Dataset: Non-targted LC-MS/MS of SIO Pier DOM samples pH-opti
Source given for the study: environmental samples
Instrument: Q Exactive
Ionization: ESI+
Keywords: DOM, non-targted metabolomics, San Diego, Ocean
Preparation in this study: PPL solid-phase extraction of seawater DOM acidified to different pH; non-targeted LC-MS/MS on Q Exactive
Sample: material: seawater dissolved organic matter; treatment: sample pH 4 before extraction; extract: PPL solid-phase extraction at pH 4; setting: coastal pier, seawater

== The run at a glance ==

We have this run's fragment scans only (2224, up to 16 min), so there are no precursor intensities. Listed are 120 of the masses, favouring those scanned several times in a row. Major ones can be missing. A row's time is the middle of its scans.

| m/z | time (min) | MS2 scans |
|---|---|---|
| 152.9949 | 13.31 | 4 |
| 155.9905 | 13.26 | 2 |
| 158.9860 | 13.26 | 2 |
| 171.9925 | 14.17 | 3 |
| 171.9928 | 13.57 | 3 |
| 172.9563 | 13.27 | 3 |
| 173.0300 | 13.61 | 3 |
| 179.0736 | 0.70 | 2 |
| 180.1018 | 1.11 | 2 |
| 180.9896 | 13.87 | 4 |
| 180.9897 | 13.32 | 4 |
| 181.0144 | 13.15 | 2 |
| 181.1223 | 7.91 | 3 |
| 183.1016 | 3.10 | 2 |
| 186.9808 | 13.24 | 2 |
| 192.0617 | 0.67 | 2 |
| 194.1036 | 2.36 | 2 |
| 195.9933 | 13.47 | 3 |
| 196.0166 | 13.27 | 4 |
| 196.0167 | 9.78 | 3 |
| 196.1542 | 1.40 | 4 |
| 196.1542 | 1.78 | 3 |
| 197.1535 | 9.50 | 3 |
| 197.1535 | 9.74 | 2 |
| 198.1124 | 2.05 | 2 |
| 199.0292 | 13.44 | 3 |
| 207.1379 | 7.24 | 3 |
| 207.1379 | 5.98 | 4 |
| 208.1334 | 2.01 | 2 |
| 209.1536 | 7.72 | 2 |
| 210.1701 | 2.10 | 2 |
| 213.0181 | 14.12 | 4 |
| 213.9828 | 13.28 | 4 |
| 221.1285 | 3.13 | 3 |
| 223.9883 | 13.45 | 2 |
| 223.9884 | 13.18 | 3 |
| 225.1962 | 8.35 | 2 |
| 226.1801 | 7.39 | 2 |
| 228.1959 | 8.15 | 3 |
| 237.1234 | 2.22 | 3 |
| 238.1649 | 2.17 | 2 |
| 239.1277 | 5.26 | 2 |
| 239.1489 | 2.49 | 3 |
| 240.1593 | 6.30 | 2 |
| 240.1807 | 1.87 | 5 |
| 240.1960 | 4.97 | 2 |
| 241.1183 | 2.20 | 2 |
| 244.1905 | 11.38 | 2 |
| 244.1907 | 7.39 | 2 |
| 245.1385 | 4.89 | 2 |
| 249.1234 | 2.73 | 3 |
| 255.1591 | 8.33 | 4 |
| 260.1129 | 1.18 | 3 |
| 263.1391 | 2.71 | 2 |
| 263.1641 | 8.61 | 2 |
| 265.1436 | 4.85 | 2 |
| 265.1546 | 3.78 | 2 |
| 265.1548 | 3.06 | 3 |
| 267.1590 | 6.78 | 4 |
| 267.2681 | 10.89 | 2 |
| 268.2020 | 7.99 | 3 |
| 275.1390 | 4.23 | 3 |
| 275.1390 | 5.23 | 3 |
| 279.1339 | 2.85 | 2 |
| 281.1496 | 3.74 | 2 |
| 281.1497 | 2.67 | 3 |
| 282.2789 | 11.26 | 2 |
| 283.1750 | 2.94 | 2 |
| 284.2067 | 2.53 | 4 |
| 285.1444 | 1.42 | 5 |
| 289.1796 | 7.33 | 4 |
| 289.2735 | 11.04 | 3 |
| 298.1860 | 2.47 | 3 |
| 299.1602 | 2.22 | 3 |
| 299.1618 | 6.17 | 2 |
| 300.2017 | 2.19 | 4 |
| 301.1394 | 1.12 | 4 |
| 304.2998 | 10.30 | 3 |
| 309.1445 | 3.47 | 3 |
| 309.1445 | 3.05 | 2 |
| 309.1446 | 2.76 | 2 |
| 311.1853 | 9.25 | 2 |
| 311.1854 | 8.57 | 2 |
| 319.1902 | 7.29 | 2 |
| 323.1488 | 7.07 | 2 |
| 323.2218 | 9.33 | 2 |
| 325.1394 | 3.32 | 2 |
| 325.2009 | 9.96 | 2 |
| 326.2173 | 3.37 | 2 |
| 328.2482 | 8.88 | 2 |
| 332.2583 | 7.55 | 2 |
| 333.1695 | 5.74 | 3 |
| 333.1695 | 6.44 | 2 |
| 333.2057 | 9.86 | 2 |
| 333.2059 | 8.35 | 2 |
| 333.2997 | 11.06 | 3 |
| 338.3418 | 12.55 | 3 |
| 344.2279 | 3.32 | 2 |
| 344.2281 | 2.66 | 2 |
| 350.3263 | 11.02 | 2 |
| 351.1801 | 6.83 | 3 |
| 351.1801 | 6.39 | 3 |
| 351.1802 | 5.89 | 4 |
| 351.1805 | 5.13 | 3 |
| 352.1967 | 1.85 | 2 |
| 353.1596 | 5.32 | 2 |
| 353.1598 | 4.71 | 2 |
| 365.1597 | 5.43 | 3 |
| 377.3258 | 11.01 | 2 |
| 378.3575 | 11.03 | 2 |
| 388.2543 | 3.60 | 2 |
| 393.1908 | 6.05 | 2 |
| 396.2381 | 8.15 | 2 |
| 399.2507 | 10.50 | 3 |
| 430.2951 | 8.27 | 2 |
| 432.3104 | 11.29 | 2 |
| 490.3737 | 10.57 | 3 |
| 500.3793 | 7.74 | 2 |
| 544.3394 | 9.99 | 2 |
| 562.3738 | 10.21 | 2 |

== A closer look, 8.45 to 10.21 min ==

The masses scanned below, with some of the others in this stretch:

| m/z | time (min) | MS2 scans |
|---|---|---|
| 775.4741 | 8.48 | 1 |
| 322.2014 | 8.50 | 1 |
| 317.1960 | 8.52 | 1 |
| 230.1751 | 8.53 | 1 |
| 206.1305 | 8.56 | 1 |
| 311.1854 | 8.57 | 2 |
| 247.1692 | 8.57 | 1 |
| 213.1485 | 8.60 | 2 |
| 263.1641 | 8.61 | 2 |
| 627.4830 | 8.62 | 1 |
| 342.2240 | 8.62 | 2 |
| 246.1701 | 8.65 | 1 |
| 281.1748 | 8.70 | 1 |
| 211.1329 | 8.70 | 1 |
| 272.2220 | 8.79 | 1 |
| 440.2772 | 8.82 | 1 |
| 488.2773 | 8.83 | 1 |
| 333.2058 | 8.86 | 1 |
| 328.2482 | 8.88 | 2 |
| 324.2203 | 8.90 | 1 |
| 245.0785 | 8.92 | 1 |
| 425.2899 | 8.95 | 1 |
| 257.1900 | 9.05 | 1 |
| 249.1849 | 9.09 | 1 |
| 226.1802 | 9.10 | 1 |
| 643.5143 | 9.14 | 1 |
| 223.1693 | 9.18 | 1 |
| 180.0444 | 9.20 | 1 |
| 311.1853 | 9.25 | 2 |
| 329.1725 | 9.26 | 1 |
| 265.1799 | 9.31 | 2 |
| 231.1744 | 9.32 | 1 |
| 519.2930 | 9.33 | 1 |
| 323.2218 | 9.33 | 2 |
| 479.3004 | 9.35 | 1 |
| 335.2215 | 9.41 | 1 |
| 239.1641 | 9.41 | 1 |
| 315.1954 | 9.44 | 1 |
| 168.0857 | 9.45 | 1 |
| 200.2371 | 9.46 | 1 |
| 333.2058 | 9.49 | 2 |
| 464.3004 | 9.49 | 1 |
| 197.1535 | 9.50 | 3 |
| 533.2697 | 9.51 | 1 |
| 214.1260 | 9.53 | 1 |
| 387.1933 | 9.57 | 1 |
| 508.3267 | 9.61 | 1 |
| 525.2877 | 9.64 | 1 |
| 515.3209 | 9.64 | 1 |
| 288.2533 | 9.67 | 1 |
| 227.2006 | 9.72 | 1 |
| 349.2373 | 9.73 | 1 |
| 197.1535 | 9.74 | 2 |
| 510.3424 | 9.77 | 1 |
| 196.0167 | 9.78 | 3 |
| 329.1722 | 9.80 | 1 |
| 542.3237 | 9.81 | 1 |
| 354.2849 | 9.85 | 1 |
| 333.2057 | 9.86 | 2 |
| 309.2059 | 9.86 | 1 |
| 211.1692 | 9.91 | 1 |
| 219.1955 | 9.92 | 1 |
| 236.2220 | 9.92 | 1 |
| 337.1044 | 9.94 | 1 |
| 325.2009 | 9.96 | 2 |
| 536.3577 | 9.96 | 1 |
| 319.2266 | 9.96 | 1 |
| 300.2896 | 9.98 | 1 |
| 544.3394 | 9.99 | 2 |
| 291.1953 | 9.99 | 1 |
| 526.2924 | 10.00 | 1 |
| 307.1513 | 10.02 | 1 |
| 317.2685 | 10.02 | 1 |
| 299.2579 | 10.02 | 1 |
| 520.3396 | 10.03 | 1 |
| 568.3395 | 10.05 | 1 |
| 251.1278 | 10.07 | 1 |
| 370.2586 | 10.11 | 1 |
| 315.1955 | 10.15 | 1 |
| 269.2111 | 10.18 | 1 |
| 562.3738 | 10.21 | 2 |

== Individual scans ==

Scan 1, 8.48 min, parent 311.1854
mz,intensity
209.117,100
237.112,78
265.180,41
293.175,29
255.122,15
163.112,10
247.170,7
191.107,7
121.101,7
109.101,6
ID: Ion formula C17H27O5+; adduct and structure open. Confidence 0.94.
Peak assignments: 109.101 C8H13+; 121.101 C9H13+; 163.112 C11H15O+; 191.107 C12H15O2+; 209.117 C12H17O3+; 237.112 C13H17O4+ (C4H10O lost); 247.170 C16H23O2+ (CH2O2 + H2O lost); 255.122 C13H19O5+ (C4H8 lost); 265.180 C16H25O3+ (CH2O2 lost); 293.175 C17H25O4+ (H2O lost)

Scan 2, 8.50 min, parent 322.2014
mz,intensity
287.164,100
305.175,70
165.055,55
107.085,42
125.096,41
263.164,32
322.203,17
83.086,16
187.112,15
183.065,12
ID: Ion formula C18H28NO4+; adduct and structure open. Confidence 1.00.
Peak assignments: 83.086 C6H11+; 107.085 C8H11+; 125.096 C8H13O+; 165.055 C9H9O3+; 183.065 C9H11O4+; 187.112 C13H15O+; 263.164 C16H23O3+ (C2H5NO lost); 287.164 C18H23O3+ (H2O + NH3 lost); 305.175 C18H25O4+ (NH3 lost); 322.203 C18H28NO4+ (precursor)

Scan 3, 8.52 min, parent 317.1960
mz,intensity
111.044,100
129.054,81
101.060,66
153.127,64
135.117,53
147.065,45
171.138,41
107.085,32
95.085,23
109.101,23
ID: Ion C16H29O6+, likely [M+H]+ of C16H28O6; structure open. Confidence 0.95.
Peak assignments: 95.085 C7H11+; 101.060 C5H9O2+; 107.085 C8H11+; 109.101 C8H13+; 111.044 C6H7O2+; 129.054 C6H9O3+; 135.117 C10H15+; 147.065 C6H11O4+; 153.127 C10H17O+; 171.138 C10H19O2+

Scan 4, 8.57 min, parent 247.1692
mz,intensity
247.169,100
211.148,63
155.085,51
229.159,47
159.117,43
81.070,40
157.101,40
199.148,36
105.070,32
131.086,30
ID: Ion formula C16H23O2+; adduct and structure open. Confidence 0.99.
Peak assignments: 81.070 C6H9+; 105.070 C8H9+; 131.086 C10H11+; 157.101 C12H13+ (C4H10O2 lost); 159.117 C12H15+ (C4H8O2 lost); 199.148 C15H19+ (CH4O2 lost); 211.148 C16H19+ (2 H2O lost); 229.159 C16H21O+ (H2O lost); 247.169 C16H23O2+ (precursor)

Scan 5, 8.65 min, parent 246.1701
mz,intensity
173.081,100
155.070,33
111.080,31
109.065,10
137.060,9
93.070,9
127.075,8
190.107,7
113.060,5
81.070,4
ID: Ion C12H24NO4+, likely [M+NH4]+ of C12H20O4; structure open. Confidence 0.99.
Peak assignments: 81.070 C6H9+; 93.070 C7H9+; 109.065 C7H9O+; 111.080 C7H11O+; 113.060 C6H9O2+; 127.075 C7H11O2+; 173.081 C8H13O4+ (C4H11N lost); 190.107 C8H16NO4+ (C4H8 lost)

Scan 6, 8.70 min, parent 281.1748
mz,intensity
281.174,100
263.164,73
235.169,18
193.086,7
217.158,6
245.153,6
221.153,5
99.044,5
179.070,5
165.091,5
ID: Ion C16H25O4+, likely [M+H]+ of C16H24O4; structure open. Confidence 0.94.
Possible structures for C16H24O4 [M+H]+ (probability): CC1CCCC=CC2CC(O)CC2C(O)C=CC(=O)O1, p=15%; none of these, p=85%
Peak assignments: 99.044 C5H7O2+; 165.091 C10H13O2+; 179.070 C10H11O3+; 193.086 C11H13O3+ (C5H12O lost); 217.158 C15H21O+ (CH2O2 + H2O lost); 221.153 C14H21O2+ (C2H4O2 lost); 235.169 C15H23O2+ (CH2O2 lost); 245.153 C16H21O2+ (2 H2O lost); 263.164 C16H23O3+ (H2O lost); 281.174 C16H25O4+ (precursor)

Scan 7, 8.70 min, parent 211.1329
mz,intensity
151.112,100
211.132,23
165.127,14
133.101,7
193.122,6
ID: Ion C12H19O3+, likely [M+H]+ of C12H18O3; structure open. Confidence 0.92.
Possible structures for C12H18O3 [M+H]+ (probability): Jasmonic acid, CCC=CCC1C(=O)CCC1CC(=O)O, p=16%; CCCc1oc(CCC(=O)O)c(C)c1C (in silico), p=9%; none of these, p=75%
Peak assignments: 133.101 C10H13+ (C2H6O3 lost); 151.112 C10H15O+ (C2H4O2 lost); 165.127 C11H17O+ (CH2O2 lost); 193.122 C12H17O2+ (H2O lost); 211.132 C12H19O3+ (precursor)

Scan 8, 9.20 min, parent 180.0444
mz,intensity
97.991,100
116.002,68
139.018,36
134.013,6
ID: Reads as calcium adduct ion (CaC6H10N3O+). Confidence 0.90.

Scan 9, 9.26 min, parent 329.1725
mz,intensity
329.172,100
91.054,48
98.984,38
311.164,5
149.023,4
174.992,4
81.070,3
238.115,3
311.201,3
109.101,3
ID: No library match. Formula candidates: C13H30O7P+ 0.60; C18H26NaO4+ 0.10. If right, neutral C13H29O7P, [M+H]+. Assuming C13H30O7P+: assigned ions: 109.101 C8H13+, 98.984 H4O4P+, 91.054 C7H7+, 81.070 C6H9+.

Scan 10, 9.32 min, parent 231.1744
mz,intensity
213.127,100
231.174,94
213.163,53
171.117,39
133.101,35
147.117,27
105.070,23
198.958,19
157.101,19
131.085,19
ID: Ion formula C16H23O+; adduct and structure open. Confidence 1.00.
Peak assignments: 105.070 C8H9+; 131.085 C10H11+; 133.101 C10H13+ (C6H10O lost); 147.117 C11H15+ (C5H8O lost); 157.101 C12H13+ (C4H10O lost); 171.117 C13H15+ (C3H8O lost); 213.163 C16H21+ (H2O lost); 231.174 C16H23O+ (precursor)

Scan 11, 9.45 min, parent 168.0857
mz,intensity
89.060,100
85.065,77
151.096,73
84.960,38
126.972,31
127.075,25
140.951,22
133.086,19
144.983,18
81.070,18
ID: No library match. Formula: undetermined. By mass alone: 89.060 C4H9O2+, 81.070 C6H9+.

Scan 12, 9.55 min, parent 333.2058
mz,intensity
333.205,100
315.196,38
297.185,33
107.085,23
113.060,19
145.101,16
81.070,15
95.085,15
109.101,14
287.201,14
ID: Ion formula C20H29O4+; adduct and structure open. Confidence 0.99.
Peak assignments: 81.070 C6H9+; 95.085 C7H11+; 107.085 C8H11+; 109.101 C8H13+; 113.060 C6H9O2+; 145.101 C11H13+; 287.201 C19H27O2+ (CH2O2 lost); 297.185 C20H25O2+ (2 H2O lost); 315.196 C20H27O3+ (H2O lost); 333.205 C20H29O4+ (precursor)

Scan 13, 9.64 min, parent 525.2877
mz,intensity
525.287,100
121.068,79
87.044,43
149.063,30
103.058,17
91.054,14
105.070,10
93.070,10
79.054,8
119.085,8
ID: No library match. Formula candidates: C28H45O7S+ 0.85. If right, neutral C28H44O7S, [M+H]+. Assuming C28H45O7S+: assigned ions: 149.063 C6H13O2S+, 121.068 C5H13OS+, 119.085 C9H11+, 105.070 C8H9+, 103.058 C5H11S+, 93.070 C7H9+, 91.054 C7H7+, 87.044 C4H7O2+, 79.054 C6H7+.

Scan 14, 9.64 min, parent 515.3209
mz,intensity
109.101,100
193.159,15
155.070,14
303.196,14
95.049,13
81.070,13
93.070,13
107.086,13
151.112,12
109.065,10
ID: Ion C27H47O9+, likely [M+H]+ of C27H46O9; structure open. Another ion of the same compound would help confirm this. Confidence 0.73.
Peak assignments: 81.070 C6H9+; 93.070 C7H9+; 95.049 C6H7O+; 107.086 C8H11+; 109.065 C7H9O+; 109.101 C8H13+; 151.112 C10H15O+; 155.070 C8H11O3+; 193.159 C13H21O+

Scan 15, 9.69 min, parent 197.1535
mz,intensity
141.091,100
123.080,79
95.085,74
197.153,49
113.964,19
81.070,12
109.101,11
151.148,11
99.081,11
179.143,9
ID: Ion formula C12H21O2+; adduct and structure open. Confidence 1.00.
Peak assignments: 81.070 C6H9+; 95.085 C7H11+; 99.081 C6H11O+ (C6H10O lost); 109.101 C8H13+ (C4H8O2 lost); 123.080 C8H11O+ (C4H10O lost); 141.091 C8H13O2+ (C4H8 lost); 151.148 C11H19+ (CH2O2 lost); 179.143 C12H19O+ (H2O lost); 197.153 C12H21O2+ (precursor)

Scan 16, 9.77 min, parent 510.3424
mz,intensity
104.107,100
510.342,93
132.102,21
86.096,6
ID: [M+H]+ of C28H47NO7; probably LDGCC 18:4, CCC=CCC=CCC=CCC=CCCCCC(=O)OCC(O)COC(OCC[N+](C)(C)C)C(=O)[O-] or a near isomer. Confidence 0.78.
Peak assignments: 86.096 C5H12N+; 104.107 C5H14NO+; 132.102 C6H14NO2+; 510.342 C28H48NO7+ (precursor)

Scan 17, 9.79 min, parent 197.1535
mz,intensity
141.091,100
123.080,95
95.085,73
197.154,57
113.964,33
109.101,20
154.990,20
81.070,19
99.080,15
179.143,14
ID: Ion formula C12H21O2+; adduct and structure open. Confidence 1.00.
Peak assignments: 81.070 C6H9+; 95.085 C7H11+; 99.080 C6H11O+ (C6H10O lost); 109.101 C8H13+ (C4H8O2 lost); 123.080 C8H11O+ (C4H10O lost); 141.091 C8H13O2+ (C4H8 lost); 179.143 C12H19O+ (H2O lost); 197.154 C12H21O2+ (precursor)

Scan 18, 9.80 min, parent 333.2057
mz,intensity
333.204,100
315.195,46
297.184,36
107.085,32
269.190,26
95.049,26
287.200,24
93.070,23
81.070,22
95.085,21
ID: Ion formula C20H29O4+; adduct and structure open. Confidence 1.00.
Peak assignments: 81.070 C6H9+; 93.070 C7H9+; 95.049 C6H7O+; 95.085 C7H11+; 107.085 C8H11+; 269.190 C19H25O+ (CH2O2 + H2O lost); 287.200 C19H27O2+ (CH2O2 lost); 297.184 C20H25O2+ (2 H2O lost); 315.195 C20H27O3+ (H2O lost); 333.204 C20H29O4+ (precursor)

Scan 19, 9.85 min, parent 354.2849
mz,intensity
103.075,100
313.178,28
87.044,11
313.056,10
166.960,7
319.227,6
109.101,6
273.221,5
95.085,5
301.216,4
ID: Best ion formula, uncertain: C17H40NO6+. This spectrum alone may not be enough to confirm it. Confidence 0.55.
Possible structures for C17H36O6 [M+NH4]+ (probability): CCOCC(C)OCC(C)OCC(C)OCC(C)OCC(C)O, p=9%; CCOC(C)COC(C)COC(C)COC(C)COC(C)CO, p=3%; none of these, p=88%
Peak assignments: 87.044 C4H7O2+; 95.085 C7H11+; 103.075 C5H11O2+; 109.101 C8H13+

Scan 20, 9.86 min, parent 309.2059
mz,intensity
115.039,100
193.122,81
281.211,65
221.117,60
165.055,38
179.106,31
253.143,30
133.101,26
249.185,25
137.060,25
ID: Ion formula C18H29O4+; adduct and structure open. Confidence 1.00.
Peak assignments: 115.039 C5H7O3+; 133.101 C10H13+; 137.060 C8H9O2+; 165.055 C9H9O3+; 179.106 C11H15O2+; 193.122 C12H17O2+; 221.117 C13H17O3+ (C5H12O lost); 249.185 C16H25O2+ (C2H4O2 lost); 253.143 C14H21O4+ (C4H8 lost); 281.211 C17H29O3+ (CO lost)

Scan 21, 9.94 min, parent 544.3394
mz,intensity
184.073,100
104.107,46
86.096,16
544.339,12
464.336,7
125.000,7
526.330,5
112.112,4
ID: Lipid: LPC 20:4 (C28H50NO7P, [M+H]+).
Peak assignments: 86.096 C5H12N+; 104.107 C5H14NO+; 112.112 C7H14N+; 125.000 C2H6O4P+; 184.073 C5H15NO4P+; 526.330 C28H49NO6P+ (H2O lost); 544.339 C28H51NO7P+ (precursor)

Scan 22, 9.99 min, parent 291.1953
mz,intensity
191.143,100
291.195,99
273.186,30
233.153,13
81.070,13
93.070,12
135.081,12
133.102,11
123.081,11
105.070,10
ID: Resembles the [M+H]+ spectrum of 4-hydroxy-2,6,9,9-tetramethylcycloundeca-2,6,10-trien-1-one (CC1=CCC(C)(C)C=CC(=O)C(C)=CC(O)C1, m/z 235.1693); the precursor differs by +C3H4O. That gives C18H26O3 ([M+H]+). The scaffold is a hypothesis.
Peak assignments: 93.070 C7H9+; 105.070 C8H9+; 123.081 C8H11O+; 133.102 C10H13+; 135.081 C9H11O+; 191.143 C13H19O+; 233.153 C15H21O2+ (C3H6O lost); 291.195 C18H27O3+ (precursor)

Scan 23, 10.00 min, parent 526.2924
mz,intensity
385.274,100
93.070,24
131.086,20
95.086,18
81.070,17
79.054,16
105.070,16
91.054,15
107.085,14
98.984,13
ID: Lipid: LPE 22:6 (C27H44NO7P, [M+H]+).
Peak assignments: 79.054 C6H7+; 81.070 C6H9+; 91.054 C7H7+; 93.070 C7H9+; 95.086 C7H11+; 98.984 H4O4P+; 105.070 C8H9+; 107.085 C8H11+; 131.086 C10H11+; 385.274 C25H37O3+

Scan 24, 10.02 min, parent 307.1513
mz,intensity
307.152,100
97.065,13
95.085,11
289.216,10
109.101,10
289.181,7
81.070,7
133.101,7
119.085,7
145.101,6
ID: Ion C15H24NaO5+, likely [M+Na]+ of C15H24O5; structure open. Confidence 0.92.
Possible structures for C15H24O5 [M+Na]+ (probability): Dihydroartemisinin, CC1CCC2C(C)C(O)OC3OC4(C)CCC1C32OO4, p=6%; CC1COC2OC3(C)CC(O)C4C(C)CCC1C24OO3, p=5%; Miwanensin, CC1C2CC3(CC(=O)O2)C(C)CC(O)C3(O)C1(C)CO, p=4%; none of these, p=85%
Peak assignments: 81.070 C6H9+; 95.085 C7H11+; 97.065 C6H9O+; 109.101 C8H13+; 119.085 C9H11+; 133.101 C10H13+; 145.101 C11H13+; 307.152 C15H24NaO5+ (precursor)

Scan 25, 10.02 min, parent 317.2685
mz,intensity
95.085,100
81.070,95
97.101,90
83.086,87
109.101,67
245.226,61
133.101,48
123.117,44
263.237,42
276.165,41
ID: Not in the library, but it fragments like 8-hydroxy-8-(3-octyloxiran-2-yl)octanoic acid (CCCCCCCCC1OC1C(O)CCCCCCC(=O)O) offset by +2.0157 = +H2. Ion C18H37O4+, neutral C18H36O4. The formula is firmer than the structure.
Peak assignments: 81.070 C6H9+; 83.086 C6H11+; 95.085 C7H11+; 97.101 C7H13+; 109.101 C8H13+; 123.117 C9H15+; 133.101 C10H13+; 245.226 C18H29+; 263.237 C18H31O+ (3 H2O lost)

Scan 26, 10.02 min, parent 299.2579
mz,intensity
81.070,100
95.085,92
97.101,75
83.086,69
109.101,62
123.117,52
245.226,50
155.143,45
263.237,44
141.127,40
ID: Ion formula C18H35O3+; adduct and structure open. Confidence 1.00.
Peak assignments: 81.070 C6H9+; 83.086 C6H11+; 95.085 C7H11+; 97.101 C7H13+; 109.101 C8H13+; 123.117 C9H15+; 141.127 C9H17O+; 155.143 C10H19O+; 245.226 C18H29+ (3 H2O lost); 263.237 C18H31O+ (2 H2O lost)

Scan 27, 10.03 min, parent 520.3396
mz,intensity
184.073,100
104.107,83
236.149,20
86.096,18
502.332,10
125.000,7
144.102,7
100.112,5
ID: Lipid: LPC 18:2 (C26H50NO7P, [M+H]+).
Peak assignments: 86.096 C5H12N+; 100.112 C6H14N+; 104.107 C5H14NO+; 125.000 C2H6O4P+; 144.102 C7H14NO2+; 184.073 C5H15NO4P+

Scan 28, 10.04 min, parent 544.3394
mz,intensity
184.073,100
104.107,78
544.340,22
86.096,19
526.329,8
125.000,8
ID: [M+H]+ of LPC 20:4, C28H50NO7P (rule-based lipid annotation).
Peak assignments: 86.096 C5H12N+; 104.107 C5H14NO+; 125.000 C2H6O4P+; 184.073 C5H15NO4P+; 526.329 C28H49NO6P+ (H2O lost); 544.340 C28H51NO7P+ (precursor)

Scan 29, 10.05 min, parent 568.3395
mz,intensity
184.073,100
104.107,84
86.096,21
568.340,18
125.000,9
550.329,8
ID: Level 3: LPC 22:6 | C30H50NO7P | [M+H]+.
Peak assignments: 86.096 C5H12N+; 104.107 C5H14NO+; 125.000 C2H6O4P+; 184.073 C5H15NO4P+; 550.329 C30H49NO6P+ (H2O lost); 568.340 C30H51NO7P+ (precursor)

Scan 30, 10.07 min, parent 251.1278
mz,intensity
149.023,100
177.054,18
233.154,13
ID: Ion C14H19O4+, likely [M+H]+ of C14H18O4; structure open. Confidence 0.99. Class: Benzene and substituted derivatives.
Peak assignments: 149.023 C8H5O3+; 177.054 C10H9O3+ (C4H10O lost)

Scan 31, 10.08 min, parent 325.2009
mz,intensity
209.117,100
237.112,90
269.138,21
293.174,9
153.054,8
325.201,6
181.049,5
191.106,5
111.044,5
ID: Best ion formula, uncertain: C18H29O5+. Confidence 0.84.
Peak assignments: 111.044 C6H7O2+; 153.054 C8H9O3+; 181.049 C9H9O4+; 191.106 C12H15O2+; 209.117 C12H17O3+; 237.112 C13H17O4+ (C5H12O lost); 269.138 C14H21O5+ (C4H8 lost); 293.174 C17H25O4+ (CH4O lost); 325.201 C18H29O5+ (precursor)

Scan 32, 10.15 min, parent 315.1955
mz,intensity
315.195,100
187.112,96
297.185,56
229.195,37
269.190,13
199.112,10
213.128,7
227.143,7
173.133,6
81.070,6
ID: Ion formula C20H27O3+; adduct and structure open. Confidence 1.00. Class: Prenol lipids.
Peak assignments: 81.070 C6H9+; 173.133 C13H17+; 187.112 C13H15O+; 199.112 C14H15O+; 213.128 C15H17O+; 227.143 C16H19O+ (C4H8O2 lost); 229.195 C17H25+ (C3H2O3 lost); 269.190 C19H25O+ (CH2O2 lost); 297.185 C20H25O2+ (H2O lost); 315.195 C20H27O3+ (precursor)

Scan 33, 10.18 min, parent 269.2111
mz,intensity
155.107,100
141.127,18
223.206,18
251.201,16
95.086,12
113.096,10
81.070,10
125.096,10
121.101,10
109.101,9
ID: Ion formula C16H29O3+; adduct and structure open. Confidence 0.99.
Peak assignments: 81.070 C6H9+; 95.086 C7H11+; 109.101 C8H13+; 113.096 C7H13O+; 121.101 C9H13+; 125.096 C8H13O+; 141.127 C9H17O+; 155.107 C9H15O2+; 223.206 C15H27O+ (CH2O2 lost); 251.201 C16H27O2+ (H2O lost)

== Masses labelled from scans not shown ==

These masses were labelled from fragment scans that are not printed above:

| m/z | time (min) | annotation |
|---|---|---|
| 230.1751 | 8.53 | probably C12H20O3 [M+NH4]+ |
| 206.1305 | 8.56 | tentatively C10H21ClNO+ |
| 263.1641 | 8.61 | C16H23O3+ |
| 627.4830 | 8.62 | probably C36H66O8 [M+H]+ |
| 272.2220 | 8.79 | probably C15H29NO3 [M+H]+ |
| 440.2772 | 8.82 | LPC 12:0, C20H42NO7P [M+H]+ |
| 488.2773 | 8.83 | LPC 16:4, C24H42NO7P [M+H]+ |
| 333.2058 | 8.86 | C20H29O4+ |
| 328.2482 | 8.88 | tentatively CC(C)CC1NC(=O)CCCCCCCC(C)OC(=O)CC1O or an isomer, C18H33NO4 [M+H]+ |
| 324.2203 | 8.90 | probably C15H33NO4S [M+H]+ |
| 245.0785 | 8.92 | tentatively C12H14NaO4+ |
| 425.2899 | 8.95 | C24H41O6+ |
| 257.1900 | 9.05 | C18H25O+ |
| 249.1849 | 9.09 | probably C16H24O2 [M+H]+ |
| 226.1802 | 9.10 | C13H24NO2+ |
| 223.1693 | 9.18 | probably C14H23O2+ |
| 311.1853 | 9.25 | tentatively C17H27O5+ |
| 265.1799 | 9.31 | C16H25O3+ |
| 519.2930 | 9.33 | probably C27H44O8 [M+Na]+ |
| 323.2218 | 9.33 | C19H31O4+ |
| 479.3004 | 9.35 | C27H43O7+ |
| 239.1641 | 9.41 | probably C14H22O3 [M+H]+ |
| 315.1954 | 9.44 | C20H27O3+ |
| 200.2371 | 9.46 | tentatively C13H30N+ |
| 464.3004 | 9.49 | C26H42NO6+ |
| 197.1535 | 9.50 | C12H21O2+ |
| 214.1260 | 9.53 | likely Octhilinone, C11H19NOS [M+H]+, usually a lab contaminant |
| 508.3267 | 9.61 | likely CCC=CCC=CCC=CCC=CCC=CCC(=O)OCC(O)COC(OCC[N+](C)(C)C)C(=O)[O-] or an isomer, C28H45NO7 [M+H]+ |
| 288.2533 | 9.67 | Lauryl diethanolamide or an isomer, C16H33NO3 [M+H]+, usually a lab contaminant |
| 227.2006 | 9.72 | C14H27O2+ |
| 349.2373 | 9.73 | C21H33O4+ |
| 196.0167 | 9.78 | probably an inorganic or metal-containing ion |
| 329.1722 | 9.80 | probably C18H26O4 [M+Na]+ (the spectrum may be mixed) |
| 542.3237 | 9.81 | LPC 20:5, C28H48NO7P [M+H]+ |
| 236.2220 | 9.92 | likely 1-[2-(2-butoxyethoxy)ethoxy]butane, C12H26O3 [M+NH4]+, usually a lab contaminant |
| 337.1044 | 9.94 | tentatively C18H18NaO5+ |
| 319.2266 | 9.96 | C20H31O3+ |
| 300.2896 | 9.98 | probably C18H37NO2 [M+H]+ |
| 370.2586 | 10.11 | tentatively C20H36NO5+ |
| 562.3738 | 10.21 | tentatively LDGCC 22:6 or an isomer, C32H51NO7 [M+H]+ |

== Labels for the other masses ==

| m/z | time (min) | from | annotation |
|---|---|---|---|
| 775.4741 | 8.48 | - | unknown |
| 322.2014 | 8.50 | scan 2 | C18H28NO4+ |
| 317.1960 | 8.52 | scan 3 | probably C16H28O6 [M+H]+ |
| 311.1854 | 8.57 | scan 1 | C17H27O5+ |
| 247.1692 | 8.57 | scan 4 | C16H23O2+ |
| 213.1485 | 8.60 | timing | probably [M+H]+ of the molecule that gives 230.1751 (C12H20O3) |
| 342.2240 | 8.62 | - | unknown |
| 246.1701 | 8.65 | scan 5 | probably C12H20O4 [M+NH4]+ |
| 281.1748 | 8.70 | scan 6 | probably C16H24O4 [M+H]+ |
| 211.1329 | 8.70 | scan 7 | probably C12H18O3 [M+H]+ |
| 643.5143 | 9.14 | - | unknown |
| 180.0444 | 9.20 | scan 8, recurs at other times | probably a calcium adduct ion (perhaps background, or a peak's tail) |
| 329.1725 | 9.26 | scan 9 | unknown |
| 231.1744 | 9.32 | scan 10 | C16H23O+ |
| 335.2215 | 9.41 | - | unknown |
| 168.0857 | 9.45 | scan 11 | unknown |
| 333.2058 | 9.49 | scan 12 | C20H29O4+ |
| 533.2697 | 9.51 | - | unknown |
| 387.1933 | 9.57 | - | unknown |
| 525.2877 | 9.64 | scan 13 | unknown |
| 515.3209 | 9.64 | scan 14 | probably C27H46O9 [M+H]+ |
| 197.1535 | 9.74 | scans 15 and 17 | C12H21O2+ |
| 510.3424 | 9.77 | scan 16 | likely LDGCC 18:4 or an isomer, C28H47NO7 [M+H]+ |
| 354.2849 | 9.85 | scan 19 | tentatively C17H40NO6+ |
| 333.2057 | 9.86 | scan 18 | C20H29O4+ |
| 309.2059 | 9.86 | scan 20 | C18H29O4+ |
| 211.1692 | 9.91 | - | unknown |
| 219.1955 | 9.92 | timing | probably [M+H]+ of the molecule that gives 236.2220 (likely 1-[2-(2-butoxyethoxy)ethoxy]butane), usually a lab contaminant |
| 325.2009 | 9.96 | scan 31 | tentatively C18H29O5+ |
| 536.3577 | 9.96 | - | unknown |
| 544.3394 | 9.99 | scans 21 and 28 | LPC 20:4, C28H50NO7P [M+H]+ |
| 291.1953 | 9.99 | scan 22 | probably C18H26O3 [M+H]+ |
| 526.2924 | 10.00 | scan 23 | LPE 22:6, C27H44NO7P [M+H]+ |
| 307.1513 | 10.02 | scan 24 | probably C15H24O5 [M+Na]+ |
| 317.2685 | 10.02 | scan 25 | C18H37O4+ |
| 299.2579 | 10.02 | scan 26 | C18H35O3+ |
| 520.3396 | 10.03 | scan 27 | LPC 18:2, C26H50NO7P [M+H]+ |
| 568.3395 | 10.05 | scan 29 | LPC 22:6, C30H50NO7P [M+H]+ |
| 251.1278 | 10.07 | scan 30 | probably C14H18O4 [M+H]+ |
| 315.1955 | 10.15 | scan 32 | C20H27O3+ |
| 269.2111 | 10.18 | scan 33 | C16H29O3+ |

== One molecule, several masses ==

- At 8.53 min, 2 masses probably come from one molecule, C12H20O3: 230.1751 [M+NH4]+ and 213.1485 [M+H]+.
- At 9.92 min, 2 masses probably come from one molecule, likely 1-[2-(2-butoxyethoxy)ethoxy]butane (C12H26O3), usually a lab contaminant: 236.2220 [M+NH4]+ and 219.1955 [M+H]+.